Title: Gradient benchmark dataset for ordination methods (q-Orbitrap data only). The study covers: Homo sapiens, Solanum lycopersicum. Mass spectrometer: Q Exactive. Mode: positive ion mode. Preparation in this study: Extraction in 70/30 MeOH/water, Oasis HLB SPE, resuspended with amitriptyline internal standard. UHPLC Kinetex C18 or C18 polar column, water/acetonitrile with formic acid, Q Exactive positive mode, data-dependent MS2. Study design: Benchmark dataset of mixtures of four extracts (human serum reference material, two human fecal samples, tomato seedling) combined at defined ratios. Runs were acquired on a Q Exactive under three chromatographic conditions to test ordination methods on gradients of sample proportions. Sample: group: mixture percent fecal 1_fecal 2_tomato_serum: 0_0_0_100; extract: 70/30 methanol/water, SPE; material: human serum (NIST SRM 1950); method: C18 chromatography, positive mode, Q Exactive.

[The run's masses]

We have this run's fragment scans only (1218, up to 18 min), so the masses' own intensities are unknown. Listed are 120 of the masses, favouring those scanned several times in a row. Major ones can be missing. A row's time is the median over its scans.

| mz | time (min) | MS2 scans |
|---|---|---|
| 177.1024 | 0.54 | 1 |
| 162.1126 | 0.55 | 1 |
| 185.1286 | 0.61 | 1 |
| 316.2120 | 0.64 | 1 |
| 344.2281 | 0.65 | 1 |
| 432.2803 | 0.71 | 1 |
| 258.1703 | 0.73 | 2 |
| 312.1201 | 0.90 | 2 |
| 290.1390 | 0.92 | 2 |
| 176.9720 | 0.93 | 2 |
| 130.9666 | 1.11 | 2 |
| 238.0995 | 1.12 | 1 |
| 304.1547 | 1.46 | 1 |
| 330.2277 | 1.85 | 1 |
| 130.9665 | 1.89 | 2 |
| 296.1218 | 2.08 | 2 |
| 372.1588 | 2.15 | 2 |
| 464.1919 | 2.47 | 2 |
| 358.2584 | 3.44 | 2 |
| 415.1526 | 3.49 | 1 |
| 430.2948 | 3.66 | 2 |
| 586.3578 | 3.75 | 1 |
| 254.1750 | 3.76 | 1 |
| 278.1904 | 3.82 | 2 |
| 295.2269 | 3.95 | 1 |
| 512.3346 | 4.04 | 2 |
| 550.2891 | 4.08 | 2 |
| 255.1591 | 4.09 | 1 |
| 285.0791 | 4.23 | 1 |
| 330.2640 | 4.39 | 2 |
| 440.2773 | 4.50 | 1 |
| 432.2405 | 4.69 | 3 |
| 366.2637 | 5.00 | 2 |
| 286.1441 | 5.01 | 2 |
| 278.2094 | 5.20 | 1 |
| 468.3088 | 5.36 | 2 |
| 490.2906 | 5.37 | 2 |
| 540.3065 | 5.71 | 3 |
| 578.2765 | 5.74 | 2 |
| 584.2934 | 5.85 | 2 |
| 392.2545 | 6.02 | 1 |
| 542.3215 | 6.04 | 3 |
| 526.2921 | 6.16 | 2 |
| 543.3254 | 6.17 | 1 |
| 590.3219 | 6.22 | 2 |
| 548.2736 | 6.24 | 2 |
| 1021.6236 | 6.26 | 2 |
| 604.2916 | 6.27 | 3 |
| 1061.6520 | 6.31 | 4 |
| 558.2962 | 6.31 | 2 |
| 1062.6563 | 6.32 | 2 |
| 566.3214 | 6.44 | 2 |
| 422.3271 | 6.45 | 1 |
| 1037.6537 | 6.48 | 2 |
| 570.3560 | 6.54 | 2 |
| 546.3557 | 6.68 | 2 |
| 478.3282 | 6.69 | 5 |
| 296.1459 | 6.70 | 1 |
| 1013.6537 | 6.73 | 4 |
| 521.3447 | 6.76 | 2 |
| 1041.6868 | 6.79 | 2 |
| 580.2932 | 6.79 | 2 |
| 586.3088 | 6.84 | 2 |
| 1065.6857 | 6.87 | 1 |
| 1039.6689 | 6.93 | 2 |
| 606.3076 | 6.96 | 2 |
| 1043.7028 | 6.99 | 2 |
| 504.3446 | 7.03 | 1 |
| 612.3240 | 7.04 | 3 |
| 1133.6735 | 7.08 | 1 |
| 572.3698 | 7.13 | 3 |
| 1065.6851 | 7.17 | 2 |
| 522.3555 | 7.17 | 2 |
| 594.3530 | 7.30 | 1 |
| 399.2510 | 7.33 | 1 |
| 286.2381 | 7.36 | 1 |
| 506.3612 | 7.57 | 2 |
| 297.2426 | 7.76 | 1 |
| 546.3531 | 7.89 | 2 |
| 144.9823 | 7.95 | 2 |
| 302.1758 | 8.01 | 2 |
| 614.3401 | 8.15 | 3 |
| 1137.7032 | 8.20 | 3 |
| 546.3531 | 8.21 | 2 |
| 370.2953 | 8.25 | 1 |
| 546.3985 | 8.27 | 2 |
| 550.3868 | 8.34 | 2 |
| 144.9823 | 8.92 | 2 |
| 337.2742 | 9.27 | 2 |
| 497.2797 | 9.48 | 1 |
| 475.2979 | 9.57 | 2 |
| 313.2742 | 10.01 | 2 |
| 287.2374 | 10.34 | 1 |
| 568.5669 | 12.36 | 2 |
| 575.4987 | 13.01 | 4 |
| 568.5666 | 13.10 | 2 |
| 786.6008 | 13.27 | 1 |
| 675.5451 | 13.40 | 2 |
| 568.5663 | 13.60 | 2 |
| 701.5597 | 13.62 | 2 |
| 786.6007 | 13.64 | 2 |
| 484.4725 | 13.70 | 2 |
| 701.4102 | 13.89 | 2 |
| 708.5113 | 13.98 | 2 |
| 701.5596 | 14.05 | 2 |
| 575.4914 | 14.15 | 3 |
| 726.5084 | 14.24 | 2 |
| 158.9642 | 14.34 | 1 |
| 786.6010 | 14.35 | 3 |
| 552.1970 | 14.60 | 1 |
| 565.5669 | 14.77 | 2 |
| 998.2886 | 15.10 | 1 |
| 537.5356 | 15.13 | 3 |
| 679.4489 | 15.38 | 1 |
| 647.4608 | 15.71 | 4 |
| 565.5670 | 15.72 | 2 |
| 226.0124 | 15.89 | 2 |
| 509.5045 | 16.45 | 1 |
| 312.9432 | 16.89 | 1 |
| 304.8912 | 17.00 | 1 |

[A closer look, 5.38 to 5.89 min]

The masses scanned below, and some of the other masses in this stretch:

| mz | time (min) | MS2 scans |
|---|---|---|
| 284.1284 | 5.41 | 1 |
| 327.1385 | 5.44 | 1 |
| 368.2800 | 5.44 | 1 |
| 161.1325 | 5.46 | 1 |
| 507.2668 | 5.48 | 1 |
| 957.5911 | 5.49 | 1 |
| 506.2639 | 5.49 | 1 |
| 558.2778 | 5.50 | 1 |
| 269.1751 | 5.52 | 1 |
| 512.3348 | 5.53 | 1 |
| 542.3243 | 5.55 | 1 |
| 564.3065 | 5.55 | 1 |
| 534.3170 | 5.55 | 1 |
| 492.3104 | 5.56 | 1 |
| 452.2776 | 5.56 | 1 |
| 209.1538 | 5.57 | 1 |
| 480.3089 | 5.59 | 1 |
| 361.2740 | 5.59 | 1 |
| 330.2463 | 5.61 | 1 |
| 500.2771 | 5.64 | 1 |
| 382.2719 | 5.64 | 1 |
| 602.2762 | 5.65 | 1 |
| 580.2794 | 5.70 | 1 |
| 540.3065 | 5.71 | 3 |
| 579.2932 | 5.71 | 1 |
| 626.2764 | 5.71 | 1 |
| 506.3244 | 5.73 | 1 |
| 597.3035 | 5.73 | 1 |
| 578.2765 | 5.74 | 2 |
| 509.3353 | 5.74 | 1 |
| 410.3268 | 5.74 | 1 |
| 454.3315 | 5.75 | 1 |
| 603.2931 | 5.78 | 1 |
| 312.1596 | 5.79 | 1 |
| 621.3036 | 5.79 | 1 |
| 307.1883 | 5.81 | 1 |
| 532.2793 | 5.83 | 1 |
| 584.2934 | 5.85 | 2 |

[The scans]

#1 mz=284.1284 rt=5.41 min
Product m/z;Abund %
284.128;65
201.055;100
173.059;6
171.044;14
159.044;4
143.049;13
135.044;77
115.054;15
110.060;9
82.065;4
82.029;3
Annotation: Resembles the [M+H]+ spectrum of Piperine (O=C(C=CC=Cc1ccc2c(c1)OCO2)N1CCCCC1, m/z 286.1438); the precursor differs by -H2. (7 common, 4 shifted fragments) So [M+H]+ of C17H17NO3. Suggests two fewer hydrogens (one more ring or double bond).
Peak formulas, by exact mass:
- 284.128 = C17H18NO3+ (precursor)
- 201.055 = C12H9O3+
- 173.059 = C11H9O2+
- 171.044 = C11H7O2+
- 159.044 = C10H7O2+
- 143.049 = C10H7O+
- 135.044 = C8H7O2+
- 115.054 = C9H7+
- 110.060 = C6H8NO+
- 82.065 = C5H8N+

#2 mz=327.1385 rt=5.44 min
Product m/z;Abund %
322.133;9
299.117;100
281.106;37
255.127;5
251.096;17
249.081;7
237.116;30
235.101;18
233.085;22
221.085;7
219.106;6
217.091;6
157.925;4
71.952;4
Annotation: Probably not a sample metabolite as such: calcium adduct ion, CaC17H23N2O2+.

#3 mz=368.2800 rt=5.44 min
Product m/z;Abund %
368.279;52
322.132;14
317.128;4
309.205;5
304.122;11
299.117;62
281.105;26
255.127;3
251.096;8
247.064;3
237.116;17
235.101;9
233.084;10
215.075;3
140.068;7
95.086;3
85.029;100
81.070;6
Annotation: Composition C21H38NO4+; not identified further.

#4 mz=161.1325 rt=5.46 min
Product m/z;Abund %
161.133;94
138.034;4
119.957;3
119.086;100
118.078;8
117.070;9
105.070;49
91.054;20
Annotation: Composition C12H17+; not identified further.
Peak formulas, by exact mass:
- 161.133 = C12H17+ (precursor)
- 119.086 = C9H11+
- 117.070 = C9H9+
- 105.070 = C8H9+
- 91.054 = C7H7+

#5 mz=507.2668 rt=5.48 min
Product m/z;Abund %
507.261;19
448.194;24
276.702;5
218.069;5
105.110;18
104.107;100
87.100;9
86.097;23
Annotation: Tentatively the lipid LPC 14:0 (C22H46NO7P, [M+K]+). The selected precursor is its M+1 isotope peak.

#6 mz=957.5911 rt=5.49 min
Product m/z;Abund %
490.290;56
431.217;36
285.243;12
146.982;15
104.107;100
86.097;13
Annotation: Composition C44H92N2NaO14P2+; not identified further.
Peak formulas, by exact mass:
- 490.290 = C22H46NNaO7P+
- 146.982 = C2H5NaO4P+
- 104.107 = C5H14NO+
- 86.097 = C5H12N+

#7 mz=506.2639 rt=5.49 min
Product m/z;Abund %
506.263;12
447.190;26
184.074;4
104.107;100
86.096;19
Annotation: Tentatively the lipid LPC 14:0 (C22H46NO7P, [M+K]+).
Peak formulas, by exact mass:
- 506.263 = C22H46KNO7P+ (precursor)
- 447.190 = C19H37KO7P+
- 104.107 = C5H14NO+
- 86.096 = C5H12N+

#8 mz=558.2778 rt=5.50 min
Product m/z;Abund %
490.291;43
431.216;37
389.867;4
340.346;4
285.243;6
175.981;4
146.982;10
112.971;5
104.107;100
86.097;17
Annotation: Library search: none. No confident formula. Fragments with one fitting formula: 104.107 C5H14NO+, 86.097 C5H12N+. Commonly read as 104.107 (choline), 86.097 (leucine or isoleucine immonium), though other structures fit.

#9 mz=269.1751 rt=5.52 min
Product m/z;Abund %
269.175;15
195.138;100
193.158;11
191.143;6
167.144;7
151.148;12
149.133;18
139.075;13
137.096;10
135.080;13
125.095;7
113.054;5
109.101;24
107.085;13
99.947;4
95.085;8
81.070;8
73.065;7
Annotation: C15H25O4+; most likely C15H24O4 as [M+H]+. No structure assigned.
Peak formulas, by exact mass:
- 269.175 = C15H25O4+ (precursor)
- 195.138 = C12H19O2+
- 193.158 = C13H21O+
- 191.143 = C13H19O+
- 167.144 = C11H19O+
- 151.148 = C11H19+
- 149.133 = C11H17+
- 139.075 = C8H11O2+
- 137.096 = C9H13O+
- 135.080 = C9H11O+
- 125.095 = C8H13O+
- 109.101 = C8H13+
- 107.085 = C8H11+
- 95.085 = C7H11+
- 81.070 = C6H9+
- 73.065 = C4H9O+

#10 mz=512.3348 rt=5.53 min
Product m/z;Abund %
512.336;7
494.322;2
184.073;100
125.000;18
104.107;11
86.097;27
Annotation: Composition C24H51NO8P+; not identified further.
Peak formulas, by exact mass:
- 512.336 = C24H51NO8P+ (precursor)
- 184.073 = C5H15NO4P+
- 125.000 = C2H6O4P+
- 104.107 = C5H14NO+
- 86.097 = C5H12N+

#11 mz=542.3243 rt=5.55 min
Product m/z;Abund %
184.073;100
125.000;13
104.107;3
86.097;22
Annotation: lysophosphatidylcholine; LPC 20:5; C28H48NO7P; [M+H]+.
Peak formulas, by exact mass:
- 184.073 = C5H15NO4P+
- 125.000 = C2H6O4P+
- 86.097 = C5H12N+

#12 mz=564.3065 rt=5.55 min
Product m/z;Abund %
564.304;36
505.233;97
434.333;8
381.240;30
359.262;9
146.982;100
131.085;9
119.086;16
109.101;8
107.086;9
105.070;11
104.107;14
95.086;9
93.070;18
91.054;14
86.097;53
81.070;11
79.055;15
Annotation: Elutes with scan 11, and the two masses fit one molecule, C28H48NO7P, as [M+H]+ there and [M+Na]+ here. Likely the lipid LPC 20:5 (C28H48NO7P, [M+Na]+).
Peak formulas, by exact mass:
- 564.304 = C28H48NNaO7P+ (precursor)
- 505.233 = C25H39NaO7P+
- 146.982 = C2H5NaO4P+
- 131.085 = C10H11+
- 119.086 = C9H11+
- 109.101 = C8H13+
- 107.086 = C8H11+
- 105.070 = C8H9+
- 104.107 = C5H14NO+
- 95.086 = C7H11+
- 93.070 = C7H9+
- 91.054 = C7H7+
- 86.097 = C5H12N+
- 81.070 = C6H9+
- 79.055 = C6H7+

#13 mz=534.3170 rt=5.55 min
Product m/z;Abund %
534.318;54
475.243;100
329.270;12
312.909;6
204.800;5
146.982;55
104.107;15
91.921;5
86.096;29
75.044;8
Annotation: C24H50NNaO8P+; most likely C24H50NO8P as [M+Na]+. No structure assigned.
Peak formulas, by exact mass:
- 534.318 = C24H50NNaO8P+ (precursor)
- 475.243 = C21H41NaO8P+
- 329.270 = C19H37O4+
- 146.982 = C2H5NaO4P+
- 104.107 = C5H14NO+
- 86.096 = C5H12N+
- 75.044 = C3H7O2+

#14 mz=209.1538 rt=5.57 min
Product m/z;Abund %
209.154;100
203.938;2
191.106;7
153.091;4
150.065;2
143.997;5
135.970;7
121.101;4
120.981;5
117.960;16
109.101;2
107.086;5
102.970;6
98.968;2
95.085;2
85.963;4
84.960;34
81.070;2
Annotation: Ion formula probably C13H21O2+. The call may need more than this one scan.

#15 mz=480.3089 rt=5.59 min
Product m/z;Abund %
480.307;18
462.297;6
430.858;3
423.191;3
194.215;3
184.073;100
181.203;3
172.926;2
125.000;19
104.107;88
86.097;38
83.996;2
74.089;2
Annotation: Fragments are those of a lysophosphatidylcholine. Mass fits LPC 15:1, C23H46NO7P, as [M+H]+.
Peak formulas, by exact mass:
- 480.307 = C23H47NO7P+ (precursor)
- 462.297 = C23H45NO6P+
- 184.073 = C5H15NO4P+
- 125.000 = C2H6O4P+
- 104.107 = C5H14NO+
- 86.097 = C5H12N+

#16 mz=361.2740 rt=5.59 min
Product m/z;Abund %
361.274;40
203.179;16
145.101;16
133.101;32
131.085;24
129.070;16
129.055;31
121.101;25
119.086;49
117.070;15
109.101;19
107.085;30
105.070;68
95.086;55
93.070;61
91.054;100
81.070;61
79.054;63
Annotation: C23H37O3+; most likely C23H36O3 as [M+H]+. No structure assigned. Likely class: Fatty Acyls.
Peak formulas, by exact mass:
- 361.274 = C23H37O3+ (precursor)
- 203.179 = C15H23+
- 145.101 = C11H13+
- 133.101 = C10H13+
- 131.085 = C10H11+
- 129.070 = C10H9+
- 129.055 = C6H9O3+
- 121.101 = C9H13+
- 119.086 = C9H11+
- 117.070 = C9H9+
- 109.101 = C8H13+
- 107.085 = C8H11+
- 105.070 = C8H9+
- 95.086 = C7H11+
- 93.070 = C7H9+
- 91.054 = C7H7+
- 81.070 = C6H9+
- 79.054 = C6H7+
Chance of each structure for C23H36O3 [M+H]+:
- O-Arachidonoyl Glycidol, CCCCCC=CCC=CCC=CCC=CCCCC(=O)OCC1CO1: 17%
- not listed: 83%

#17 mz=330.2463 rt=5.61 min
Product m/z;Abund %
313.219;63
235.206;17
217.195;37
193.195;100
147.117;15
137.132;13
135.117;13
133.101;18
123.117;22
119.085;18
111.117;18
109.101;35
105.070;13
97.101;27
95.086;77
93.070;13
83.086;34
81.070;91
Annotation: Formula only (level 4): ion C18H36NO2S+; adduct uncertain.
Peak formulas, by exact mass:
- 313.219 = C18H33O2S+
- 235.206 = C16H27O+
- 217.195 = C16H25+
- 193.195 = C14H25+
- 147.117 = C11H15+
- 137.132 = C10H17+
- 135.117 = C10H15+
- 133.101 = C10H13+
- 123.117 = C9H15+
- 119.085 = C9H11+
- 111.117 = C8H15+
- 109.101 = C8H13+
- 105.070 = C8H9+
- 97.101 = C7H13+
- 95.086 = C7H11+
- 93.070 = C7H9+
- 83.086 = C6H11+
- 81.070 = C6H9+

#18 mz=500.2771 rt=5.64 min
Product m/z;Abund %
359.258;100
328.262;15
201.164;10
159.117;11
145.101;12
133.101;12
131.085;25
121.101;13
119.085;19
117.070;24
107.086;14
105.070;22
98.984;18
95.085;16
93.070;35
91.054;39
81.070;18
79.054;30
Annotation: lysophosphatidylethanolamine; LPE 20:5; C25H42NO7P; [M+H]+. Double-bond position and branching are not determined.
Peak formulas, by exact mass:
- 359.258 = C23H35O3+
- 201.164 = C15H21+
- 159.117 = C12H15+
- 145.101 = C11H13+
- 133.101 = C10H13+
- 131.085 = C10H11+
- 121.101 = C9H13+
- 119.085 = C9H11+
- 117.070 = C9H9+
- 107.086 = C8H11+
- 105.070 = C8H9+
- 98.984 = H4O4P+
- 95.085 = C7H11+
- 93.070 = C7H9+
- 91.054 = C7H7+
- 81.070 = C6H9+
- 79.054 = C6H7+

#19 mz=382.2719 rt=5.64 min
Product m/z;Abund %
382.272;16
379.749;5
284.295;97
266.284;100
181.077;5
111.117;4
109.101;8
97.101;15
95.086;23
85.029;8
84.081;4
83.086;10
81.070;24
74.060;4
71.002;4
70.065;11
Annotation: Composition C18H41NO5P+; not identified further. Likely class: Sphingolipids.
Peak formulas, by exact mass:
- 382.272 = C18H41NO5P+ (precursor)
- 284.295 = C18H38NO+
- 111.117 = C8H15+
- 109.101 = C8H13+
- 97.101 = C7H13+
- 95.086 = C7H11+
- 85.029 = C4H5O2+
- 83.086 = C6H11+
- 81.070 = C6H9+
- 70.065 = C4H8N+

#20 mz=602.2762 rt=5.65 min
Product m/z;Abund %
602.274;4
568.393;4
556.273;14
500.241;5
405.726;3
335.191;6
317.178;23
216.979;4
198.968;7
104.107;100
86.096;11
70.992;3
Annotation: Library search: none. No confident formula. Fragments with one fitting formula: 104.107 C5H14NO+, 86.096 C5H12N+. Commonly read as 104.107 (choline), though other structures fit.

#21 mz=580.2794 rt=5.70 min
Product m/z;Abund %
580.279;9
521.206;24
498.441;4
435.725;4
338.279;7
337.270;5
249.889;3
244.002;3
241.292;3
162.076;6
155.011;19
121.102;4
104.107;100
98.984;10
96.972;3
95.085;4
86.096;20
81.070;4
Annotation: Tentatively the lipid LPC 20:5 (C28H48NO7P, [M+K]+).
Peak formulas, by exact mass:
- 580.279 = C28H48KNO7P+ (precursor)
- 521.206 = C25H39KO7P+
- 162.076 = C6H12NO4+
- 121.102 = C9H13+
- 104.107 = C5H14NO+
- 86.096 = C5H12N+
- 81.070 = C6H9+

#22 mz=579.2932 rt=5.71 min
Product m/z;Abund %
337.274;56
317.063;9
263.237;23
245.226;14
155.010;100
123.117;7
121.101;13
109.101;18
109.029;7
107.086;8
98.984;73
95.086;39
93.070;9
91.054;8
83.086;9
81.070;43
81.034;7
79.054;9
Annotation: Ion formula probably C27H48O11P+. Likely class: Glycerophospholipids.
Peak formulas, by exact mass:
- 337.274 = C21H37O3+
- 317.063 = C9H18O10P+
- 263.237 = C18H31O+
- 245.226 = C18H29+
- 155.010 = C3H8O5P+
- 123.117 = C9H15+
- 121.101 = C9H13+
- 109.101 = C8H13+
- 109.029 = C6H5O2+
- 107.086 = C8H11+
- 98.984 = H4O4P+
- 95.086 = C7H11+
- 93.070 = C7H9+
- 91.054 = C7H7+
- 83.086 = C6H11+
- 81.070 = C6H9+
- 81.034 = C5H5O+
- 79.054 = C6H7+

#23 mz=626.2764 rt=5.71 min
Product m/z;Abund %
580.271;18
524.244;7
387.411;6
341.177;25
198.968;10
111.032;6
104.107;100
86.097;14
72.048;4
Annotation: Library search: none. No confident formula. Losses from the precursor: CH2O2 to 580.271. Fragments with one fitting formula: 104.107 C5H14NO+, 86.097 C5H12N+. Commonly read as 104.107 (choline), though other structures fit.

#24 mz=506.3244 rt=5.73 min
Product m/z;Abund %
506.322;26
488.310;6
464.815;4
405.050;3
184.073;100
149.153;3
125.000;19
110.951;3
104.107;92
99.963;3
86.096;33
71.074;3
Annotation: Level 3: LPC 17:2 | C25H48NO7P | [M+H]+.
Peak formulas, by exact mass:
- 506.322 = C25H49NO7P+ (precursor)
- 184.073 = C5H15NO4P+
- 125.000 = C2H6O4P+
- 104.107 = C5H14NO+
- 86.096 = C5H12N+

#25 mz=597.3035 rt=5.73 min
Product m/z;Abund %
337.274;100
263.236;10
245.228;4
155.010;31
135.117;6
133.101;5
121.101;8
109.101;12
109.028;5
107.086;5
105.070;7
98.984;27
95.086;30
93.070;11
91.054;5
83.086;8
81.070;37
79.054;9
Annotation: Likely the lipid LPI 18:2 (C27H49O12P, [M+H]+).
Peak formulas, by exact mass:
- 337.274 = C21H37O3+
- 263.236 = C18H31O+
- 155.010 = C3H8O5P+
- 135.117 = C10H15+
- 133.101 = C10H13+
- 121.101 = C9H13+
- 109.101 = C8H13+
- 109.028 = C6H5O2+
- 107.086 = C8H11+
- 105.070 = C8H9+
- 98.984 = H4O4P+
- 95.086 = C7H11+
- 93.070 = C7H9+
- 91.054 = C7H7+
- 83.086 = C6H11+
- 81.070 = C6H9+
- 79.054 = C6H7+

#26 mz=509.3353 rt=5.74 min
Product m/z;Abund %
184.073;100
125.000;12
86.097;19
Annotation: Composition C24H50N2O7P+; not identified further.
Peak formulas, by exact mass:
- 184.073 = C5H15NO4P+
- 125.000 = C2H6O4P+
- 86.097 = C5H12N+
Chance of each structure for C24H49N2O7P [M+H]+:
- CCCCCCCCCCCCCCCC(=O)NC(COP(=O)([O-])OCC[N+](C)(C)C)C(=O)O: 14%
- not listed: 86%

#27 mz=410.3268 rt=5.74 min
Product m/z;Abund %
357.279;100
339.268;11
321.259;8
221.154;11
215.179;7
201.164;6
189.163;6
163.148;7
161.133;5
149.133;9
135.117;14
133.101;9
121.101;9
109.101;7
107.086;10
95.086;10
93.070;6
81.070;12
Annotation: [M+NH4]+ of C24H40O4. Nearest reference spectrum Deoxycholic acid, CC(CCC(=O)O)C1CCC2C3CCC4CC(O)CCC4(C)C3CC(O)C12C; the fit is partial, so an isomer is as likely. Alternative with the same formula: ChenoDeoxyCholic acid (CC(CCC(=O)O)C1CCC2C3C(O)CC4CC(O)CCC4(C)C3CCC12C).
Peak formulas, by exact mass:
- 357.279 = C24H37O2+
- 339.268 = C24H35O+
- 321.259 = C24H33+
- 221.154 = C14H21O2+
- 215.179 = C16H23+
- 201.164 = C15H21+
- 189.163 = C14H21+
- 163.148 = C12H19+
- 161.133 = C12H17+
- 149.133 = C11H17+
- 135.117 = C10H15+
- 133.101 = C10H13+
- 121.101 = C9H13+
- 109.101 = C8H13+
- 107.086 = C8H11+
- 95.086 = C7H11+
- 93.070 = C7H9+
- 81.070 = C6H9+

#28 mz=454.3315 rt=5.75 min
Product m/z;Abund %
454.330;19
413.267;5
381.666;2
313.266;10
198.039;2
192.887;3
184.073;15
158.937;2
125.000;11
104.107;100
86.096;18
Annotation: Likely the lipid LPC O-14:0 (C22H48NO6P, [M+H]+).
Peak formulas, by exact mass:
- 454.330 = C22H49NO6P+ (precursor)
- 184.073 = C5H15NO4P+
- 125.000 = C2H6O4P+
- 104.107 = C5H14NO+
- 86.096 = C5H12N+

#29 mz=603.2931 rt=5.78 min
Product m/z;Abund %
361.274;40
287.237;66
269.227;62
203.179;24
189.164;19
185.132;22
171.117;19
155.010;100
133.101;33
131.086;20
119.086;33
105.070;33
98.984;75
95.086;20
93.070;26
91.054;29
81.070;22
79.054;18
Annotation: Ion formula probably C29H48O11P+.
Peak formulas, by exact mass:
- 361.274 = C23H37O3+
- 287.237 = C20H31O+
- 269.227 = C20H29+
- 203.179 = C15H23+
- 189.164 = C14H21+
- 185.132 = C14H17+
- 171.117 = C13H15+
- 155.010 = C3H8O5P+
- 133.101 = C10H13+
- 131.086 = C10H11+
- 119.086 = C9H11+
- 105.070 = C8H9+
- 98.984 = H4O4P+
- 95.086 = C7H11+
- 93.070 = C7H9+
- 91.054 = C7H7+
- 81.070 = C6H9+
- 79.054 = C6H7+

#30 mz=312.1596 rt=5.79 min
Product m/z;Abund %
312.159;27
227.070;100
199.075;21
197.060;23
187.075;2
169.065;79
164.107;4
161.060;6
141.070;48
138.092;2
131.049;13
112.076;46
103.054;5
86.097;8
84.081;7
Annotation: [M+H]+ of C19H21NO3; a weak lead is Piperettine, O=C(C=CC=CC=Cc1ccc2c(c1)OCO2)N1CCCCC1 or something close to it.
Peak formulas, by exact mass:
- 312.159 = C19H22NO3+ (precursor)
- 227.070 = C14H11O3+
- 199.075 = C13H11O2+
- 197.060 = C13H9O2+
- 169.065 = C12H9O+
- 164.107 = C10H14NO+
- 161.060 = C10H9O2+
- 141.070 = C11H9+
- 131.049 = C9H7O+
- 112.076 = C6H10NO+
- 103.054 = C8H7+
- 86.097 = C5H12N+
- 84.081 = C5H10N+
Chance of each structure for C19H21NO3 [M+H]+:
- Piperettine, O=C(C=CC=CC=Cc1ccc2c(c1)OCO2)N1CCCCC1: 41%
- not listed: 59%

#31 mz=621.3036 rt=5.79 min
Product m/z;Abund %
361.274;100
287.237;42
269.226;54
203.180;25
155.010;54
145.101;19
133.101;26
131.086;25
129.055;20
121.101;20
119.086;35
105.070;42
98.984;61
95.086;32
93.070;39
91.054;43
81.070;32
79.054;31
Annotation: [M+H]+ of LPI 20:4, C29H49O12P.
Peak formulas, by exact mass:
- 361.274 = C23H37O3+
- 287.237 = C20H31O+
- 269.226 = C20H29+
- 203.180 = C15H23+
- 155.010 = C3H8O5P+
- 145.101 = C11H13+
- 133.101 = C10H13+
- 131.086 = C10H11+
- 129.055 = C6H9O3+
- 121.101 = C9H13+
- 119.086 = C9H11+
- 105.070 = C8H9+
- 98.984 = H4O4P+
- 95.086 = C7H11+
- 93.070 = C7H9+
- 91.054 = C7H7+
- 81.070 = C6H9+
- 79.054 = C6H7+

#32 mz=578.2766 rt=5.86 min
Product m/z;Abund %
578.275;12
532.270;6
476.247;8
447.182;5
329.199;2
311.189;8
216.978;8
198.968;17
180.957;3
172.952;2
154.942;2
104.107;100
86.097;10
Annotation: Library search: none. No confident formula. Fragments with one fitting formula: 104.107 C5H14NO+, 86.097 C5H12N+. Commonly read as 104.107 (choline), though other structures fit.

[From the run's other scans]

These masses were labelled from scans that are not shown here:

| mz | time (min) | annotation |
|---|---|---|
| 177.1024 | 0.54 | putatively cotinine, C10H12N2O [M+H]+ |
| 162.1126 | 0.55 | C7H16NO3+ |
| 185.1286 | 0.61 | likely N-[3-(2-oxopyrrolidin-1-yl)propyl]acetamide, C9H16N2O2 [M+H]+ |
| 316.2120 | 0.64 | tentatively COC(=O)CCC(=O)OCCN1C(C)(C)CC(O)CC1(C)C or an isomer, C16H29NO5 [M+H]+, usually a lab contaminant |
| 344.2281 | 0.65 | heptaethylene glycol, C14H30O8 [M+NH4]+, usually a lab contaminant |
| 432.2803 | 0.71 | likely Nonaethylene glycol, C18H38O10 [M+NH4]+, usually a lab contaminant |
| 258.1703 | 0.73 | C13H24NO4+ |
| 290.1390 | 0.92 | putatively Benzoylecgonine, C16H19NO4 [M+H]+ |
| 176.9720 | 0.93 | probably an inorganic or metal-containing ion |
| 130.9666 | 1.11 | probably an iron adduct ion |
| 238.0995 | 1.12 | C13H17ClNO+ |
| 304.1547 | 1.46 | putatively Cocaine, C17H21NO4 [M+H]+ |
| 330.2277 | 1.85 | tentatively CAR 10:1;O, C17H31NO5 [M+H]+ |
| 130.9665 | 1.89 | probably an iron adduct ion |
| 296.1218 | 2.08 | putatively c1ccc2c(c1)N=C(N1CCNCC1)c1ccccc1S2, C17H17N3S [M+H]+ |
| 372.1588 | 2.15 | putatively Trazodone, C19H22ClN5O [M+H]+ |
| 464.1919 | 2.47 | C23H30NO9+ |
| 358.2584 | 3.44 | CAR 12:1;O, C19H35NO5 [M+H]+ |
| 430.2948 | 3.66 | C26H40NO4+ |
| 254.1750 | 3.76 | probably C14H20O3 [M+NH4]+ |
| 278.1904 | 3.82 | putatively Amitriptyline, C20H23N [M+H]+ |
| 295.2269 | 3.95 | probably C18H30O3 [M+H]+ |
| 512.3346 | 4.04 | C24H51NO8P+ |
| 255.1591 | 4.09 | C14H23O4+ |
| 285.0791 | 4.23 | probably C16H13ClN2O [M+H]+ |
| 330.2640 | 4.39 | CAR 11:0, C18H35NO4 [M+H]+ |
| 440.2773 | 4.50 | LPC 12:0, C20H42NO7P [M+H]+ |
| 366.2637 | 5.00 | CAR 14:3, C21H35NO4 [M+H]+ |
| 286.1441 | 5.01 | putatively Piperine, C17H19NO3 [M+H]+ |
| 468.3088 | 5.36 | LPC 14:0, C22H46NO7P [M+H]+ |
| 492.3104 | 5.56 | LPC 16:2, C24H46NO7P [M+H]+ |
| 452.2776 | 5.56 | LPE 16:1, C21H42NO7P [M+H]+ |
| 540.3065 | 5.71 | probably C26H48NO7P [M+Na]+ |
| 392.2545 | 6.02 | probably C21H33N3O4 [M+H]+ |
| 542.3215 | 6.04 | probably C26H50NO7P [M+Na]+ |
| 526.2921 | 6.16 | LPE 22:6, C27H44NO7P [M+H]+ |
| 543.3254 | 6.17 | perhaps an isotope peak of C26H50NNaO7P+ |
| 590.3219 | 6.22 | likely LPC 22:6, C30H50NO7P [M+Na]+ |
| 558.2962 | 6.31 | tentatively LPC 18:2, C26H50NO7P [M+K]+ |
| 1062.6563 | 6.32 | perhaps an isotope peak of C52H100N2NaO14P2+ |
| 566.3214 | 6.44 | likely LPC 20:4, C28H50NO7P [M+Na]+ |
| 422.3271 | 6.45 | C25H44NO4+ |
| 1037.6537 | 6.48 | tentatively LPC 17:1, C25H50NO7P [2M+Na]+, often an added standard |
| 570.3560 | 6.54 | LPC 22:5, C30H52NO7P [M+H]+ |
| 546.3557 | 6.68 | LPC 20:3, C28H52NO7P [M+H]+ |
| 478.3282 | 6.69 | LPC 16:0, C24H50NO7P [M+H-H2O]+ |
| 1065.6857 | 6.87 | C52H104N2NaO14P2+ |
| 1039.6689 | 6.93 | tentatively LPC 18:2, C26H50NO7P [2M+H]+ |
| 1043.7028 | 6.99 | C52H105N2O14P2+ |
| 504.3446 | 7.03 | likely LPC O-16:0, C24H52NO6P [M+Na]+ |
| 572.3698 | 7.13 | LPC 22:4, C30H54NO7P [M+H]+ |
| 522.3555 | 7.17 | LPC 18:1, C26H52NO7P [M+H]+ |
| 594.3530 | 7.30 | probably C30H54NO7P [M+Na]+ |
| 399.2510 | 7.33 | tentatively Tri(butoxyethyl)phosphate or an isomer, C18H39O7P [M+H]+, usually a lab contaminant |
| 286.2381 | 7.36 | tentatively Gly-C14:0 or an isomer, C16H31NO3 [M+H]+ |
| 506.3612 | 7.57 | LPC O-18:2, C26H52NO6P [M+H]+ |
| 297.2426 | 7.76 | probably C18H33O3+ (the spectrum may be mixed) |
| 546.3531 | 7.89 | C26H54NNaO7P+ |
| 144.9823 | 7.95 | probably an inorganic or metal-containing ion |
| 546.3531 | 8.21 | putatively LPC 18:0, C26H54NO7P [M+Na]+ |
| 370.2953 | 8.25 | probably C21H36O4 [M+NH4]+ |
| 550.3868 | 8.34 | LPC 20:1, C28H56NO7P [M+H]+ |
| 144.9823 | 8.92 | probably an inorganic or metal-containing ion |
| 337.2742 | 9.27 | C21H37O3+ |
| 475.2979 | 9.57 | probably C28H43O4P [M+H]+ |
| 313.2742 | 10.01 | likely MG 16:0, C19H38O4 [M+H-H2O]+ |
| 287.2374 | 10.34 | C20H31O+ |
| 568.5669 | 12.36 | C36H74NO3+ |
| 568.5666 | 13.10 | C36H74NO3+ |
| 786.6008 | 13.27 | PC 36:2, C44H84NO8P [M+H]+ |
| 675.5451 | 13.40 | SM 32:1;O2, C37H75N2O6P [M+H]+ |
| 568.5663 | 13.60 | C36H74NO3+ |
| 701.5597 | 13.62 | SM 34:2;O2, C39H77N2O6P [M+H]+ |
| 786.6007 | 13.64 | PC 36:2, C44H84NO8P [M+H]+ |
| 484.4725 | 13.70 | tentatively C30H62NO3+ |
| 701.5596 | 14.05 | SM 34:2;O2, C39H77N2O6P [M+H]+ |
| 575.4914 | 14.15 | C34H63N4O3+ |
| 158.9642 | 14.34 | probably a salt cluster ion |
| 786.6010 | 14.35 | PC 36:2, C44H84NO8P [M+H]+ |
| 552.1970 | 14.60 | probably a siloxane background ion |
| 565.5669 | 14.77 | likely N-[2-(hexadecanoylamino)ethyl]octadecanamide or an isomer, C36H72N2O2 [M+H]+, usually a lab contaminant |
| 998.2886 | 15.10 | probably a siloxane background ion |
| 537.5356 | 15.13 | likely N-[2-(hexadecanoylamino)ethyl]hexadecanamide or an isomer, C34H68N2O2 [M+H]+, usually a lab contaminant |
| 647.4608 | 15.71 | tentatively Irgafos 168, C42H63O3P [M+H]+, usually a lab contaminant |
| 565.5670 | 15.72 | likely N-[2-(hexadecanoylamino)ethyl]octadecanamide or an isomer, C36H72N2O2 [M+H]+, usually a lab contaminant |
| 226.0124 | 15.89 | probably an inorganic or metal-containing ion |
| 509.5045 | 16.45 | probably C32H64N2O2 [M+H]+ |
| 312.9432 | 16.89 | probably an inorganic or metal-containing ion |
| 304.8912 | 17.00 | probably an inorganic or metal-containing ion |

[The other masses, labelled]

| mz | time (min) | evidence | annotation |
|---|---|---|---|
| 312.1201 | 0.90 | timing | probably [M+Na]+ of the molecule that gives 290.1390 (putatively Benzoylecgonine) |
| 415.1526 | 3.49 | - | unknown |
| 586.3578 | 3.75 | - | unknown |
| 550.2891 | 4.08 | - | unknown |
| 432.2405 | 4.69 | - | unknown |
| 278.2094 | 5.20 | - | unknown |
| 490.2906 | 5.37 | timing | probably [M+Na]+ of the molecule that gives 468.3088 (LPC 14:0) |
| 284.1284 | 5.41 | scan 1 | probably C17H17NO3 [M+H]+ |
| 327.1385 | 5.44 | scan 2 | probably a calcium adduct ion |
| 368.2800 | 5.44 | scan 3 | probably C21H38NO4+ |
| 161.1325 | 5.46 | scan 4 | C12H17+ |
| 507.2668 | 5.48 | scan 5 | perhaps an isotope peak of C22H46KNO7P+ |
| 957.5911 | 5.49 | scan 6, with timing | probably [2M+Na]+ of the molecule that gives 506.2639 (tentatively LPC 14:0) |
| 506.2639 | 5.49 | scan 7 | tentatively LPC 14:0, C22H46NO7P [M+K]+ |
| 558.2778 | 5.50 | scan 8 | unknown |
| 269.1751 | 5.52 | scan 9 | probably C15H24O4 [M+H]+ |
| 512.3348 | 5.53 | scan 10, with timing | probably [M+H]+ of the molecule that gives 534.3170 (C24H50NO8P) |
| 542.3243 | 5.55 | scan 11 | LPC 20:5, C28H48NO7P [M+H]+ |
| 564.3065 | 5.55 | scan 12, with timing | probably [M+Na]+ of the molecule that gives 542.3243 (LPC 20:5) |
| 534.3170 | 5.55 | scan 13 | probably C24H50NO8P [M+Na]+ |
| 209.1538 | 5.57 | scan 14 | tentatively C13H21O2+ |
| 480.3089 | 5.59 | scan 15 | LPC 15:1, C23H46NO7P [M+H]+ |
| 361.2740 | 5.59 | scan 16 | probably C23H36O3 [M+H]+ |
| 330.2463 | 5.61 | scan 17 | C18H36NO2S+ |
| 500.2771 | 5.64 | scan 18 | LPE 20:5, C25H42NO7P [M+H]+ |
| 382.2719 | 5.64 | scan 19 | C18H41NO5P+ |
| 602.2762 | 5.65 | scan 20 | unknown |
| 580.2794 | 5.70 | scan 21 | tentatively LPC 20:5, C28H48NO7P [M+K]+ |
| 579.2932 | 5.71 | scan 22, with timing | probably [M+H-H2O]+ of the molecule that gives 597.3035 (likely LPI 18:2) |
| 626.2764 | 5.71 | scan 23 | unknown |
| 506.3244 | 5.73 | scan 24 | LPC 17:2, C25H48NO7P [M+H]+ |
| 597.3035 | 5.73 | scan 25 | likely LPI 18:2, C27H49O12P [M+H]+ |
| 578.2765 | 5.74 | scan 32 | unknown |
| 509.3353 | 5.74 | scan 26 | C24H50N2O7P+ |
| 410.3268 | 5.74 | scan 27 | tentatively Deoxycholic acid or an isomer, C24H40O4 [M+NH4]+ |
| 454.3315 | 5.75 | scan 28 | likely LPC O-14:0, C22H48NO6P [M+H]+ |
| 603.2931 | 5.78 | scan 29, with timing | probably [M+H-H2O]+ of the molecule that gives 621.3036 (LPI 20:4) |
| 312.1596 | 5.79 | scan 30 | tentatively Piperettine or an isomer, C19H21NO3 [M+H]+ |
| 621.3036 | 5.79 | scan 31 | LPI 20:4, C29H49O12P [M+H]+ |
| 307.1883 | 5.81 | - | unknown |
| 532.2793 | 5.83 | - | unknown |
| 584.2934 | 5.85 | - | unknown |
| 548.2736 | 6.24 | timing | probably [M+Na]+ of the molecule that gives 526.2921 (LPE 22:6) |
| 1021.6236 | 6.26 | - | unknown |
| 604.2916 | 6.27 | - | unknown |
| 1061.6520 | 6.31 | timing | probably [2M+Na]+ of the molecule that gives 558.2962 (tentatively LPC 18:2) |
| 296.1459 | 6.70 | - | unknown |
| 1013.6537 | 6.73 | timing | probably [2M+Na]+ of the molecule that gives 478.3282 (LPC 16:0) |
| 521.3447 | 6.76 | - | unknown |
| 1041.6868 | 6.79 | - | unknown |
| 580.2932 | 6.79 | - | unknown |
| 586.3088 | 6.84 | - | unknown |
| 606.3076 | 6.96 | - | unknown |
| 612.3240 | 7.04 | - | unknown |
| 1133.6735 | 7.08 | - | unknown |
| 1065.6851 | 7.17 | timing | probably [2M+Na]+ of the molecule that gives 522.3555 (LPC 18:1) |
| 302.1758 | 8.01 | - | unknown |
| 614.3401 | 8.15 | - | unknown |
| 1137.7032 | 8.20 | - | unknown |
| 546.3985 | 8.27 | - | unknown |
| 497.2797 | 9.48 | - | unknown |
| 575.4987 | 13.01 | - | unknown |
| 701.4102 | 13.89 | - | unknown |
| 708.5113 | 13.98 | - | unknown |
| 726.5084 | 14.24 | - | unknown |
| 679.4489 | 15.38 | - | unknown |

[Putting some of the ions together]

- At 0.92 min, 2 masses probably come from one molecule, putatively Benzoylecgonine (C16H19NO4): 290.1390 [M+H]+ and 312.1201 [M+Na]+.
- At 5.36 min, 2 masses probably come from one molecule, LPC 14:0 (C22H46NO7P): 468.3088 [M+H]+ and 490.2906 [M+Na]+.
- At 5.49 min, 2 masses probably come from one molecule, tentatively LPC 14:0 (C22H46NO7P): 506.2639 [M+K]+ and 957.5911 [2M+Na]+.
- At 5.55 min, 2 masses probably come from one molecule, LPC 20:5 (C28H48NO7P): 542.3243 [M+H]+ and 564.3065 [M+Na]+.
- At 5.55 min, 2 masses probably come from one molecule, C24H50NO8P: 534.3170 [M+Na]+ and 512.3348 [M+H]+.
- At 5.73 min, 2 masses probably come from one molecule, likely LPI 18:2 (C27H49O12P): 597.3035 [M+H]+ and 579.2932 [M+H-H2O]+.
- At 5.79 min, 2 masses probably come from one molecule, LPI 20:4 (C29H49O12P): 621.3036 [M+H]+ and 603.2931 [M+H-H2O]+.
- At 6.16 min, 2 masses probably come from one molecule, LPE 22:6 (C27H44NO7P): 526.2921 [M+H]+ and 548.2736 [M+Na]+.
- At 6.31 min, 2 masses probably come from one molecule, tentatively LPC 18:2 (C26H50NO7P): 558.2962 [M+K]+ and 1061.6520 [2M+Na]+.
- At 6.69 min, 2 masses probably come from one molecule, LPC 16:0 (C24H50NO7P): 478.3282 [M+H-H2O]+ and 1013.6537 [2M+Na]+.
- At 7.17 min, 2 masses probably come from one molecule, LPC 18:1 (C26H52NO7P): 522.3555 [M+H]+ and 1065.6851 [2M+Na]+.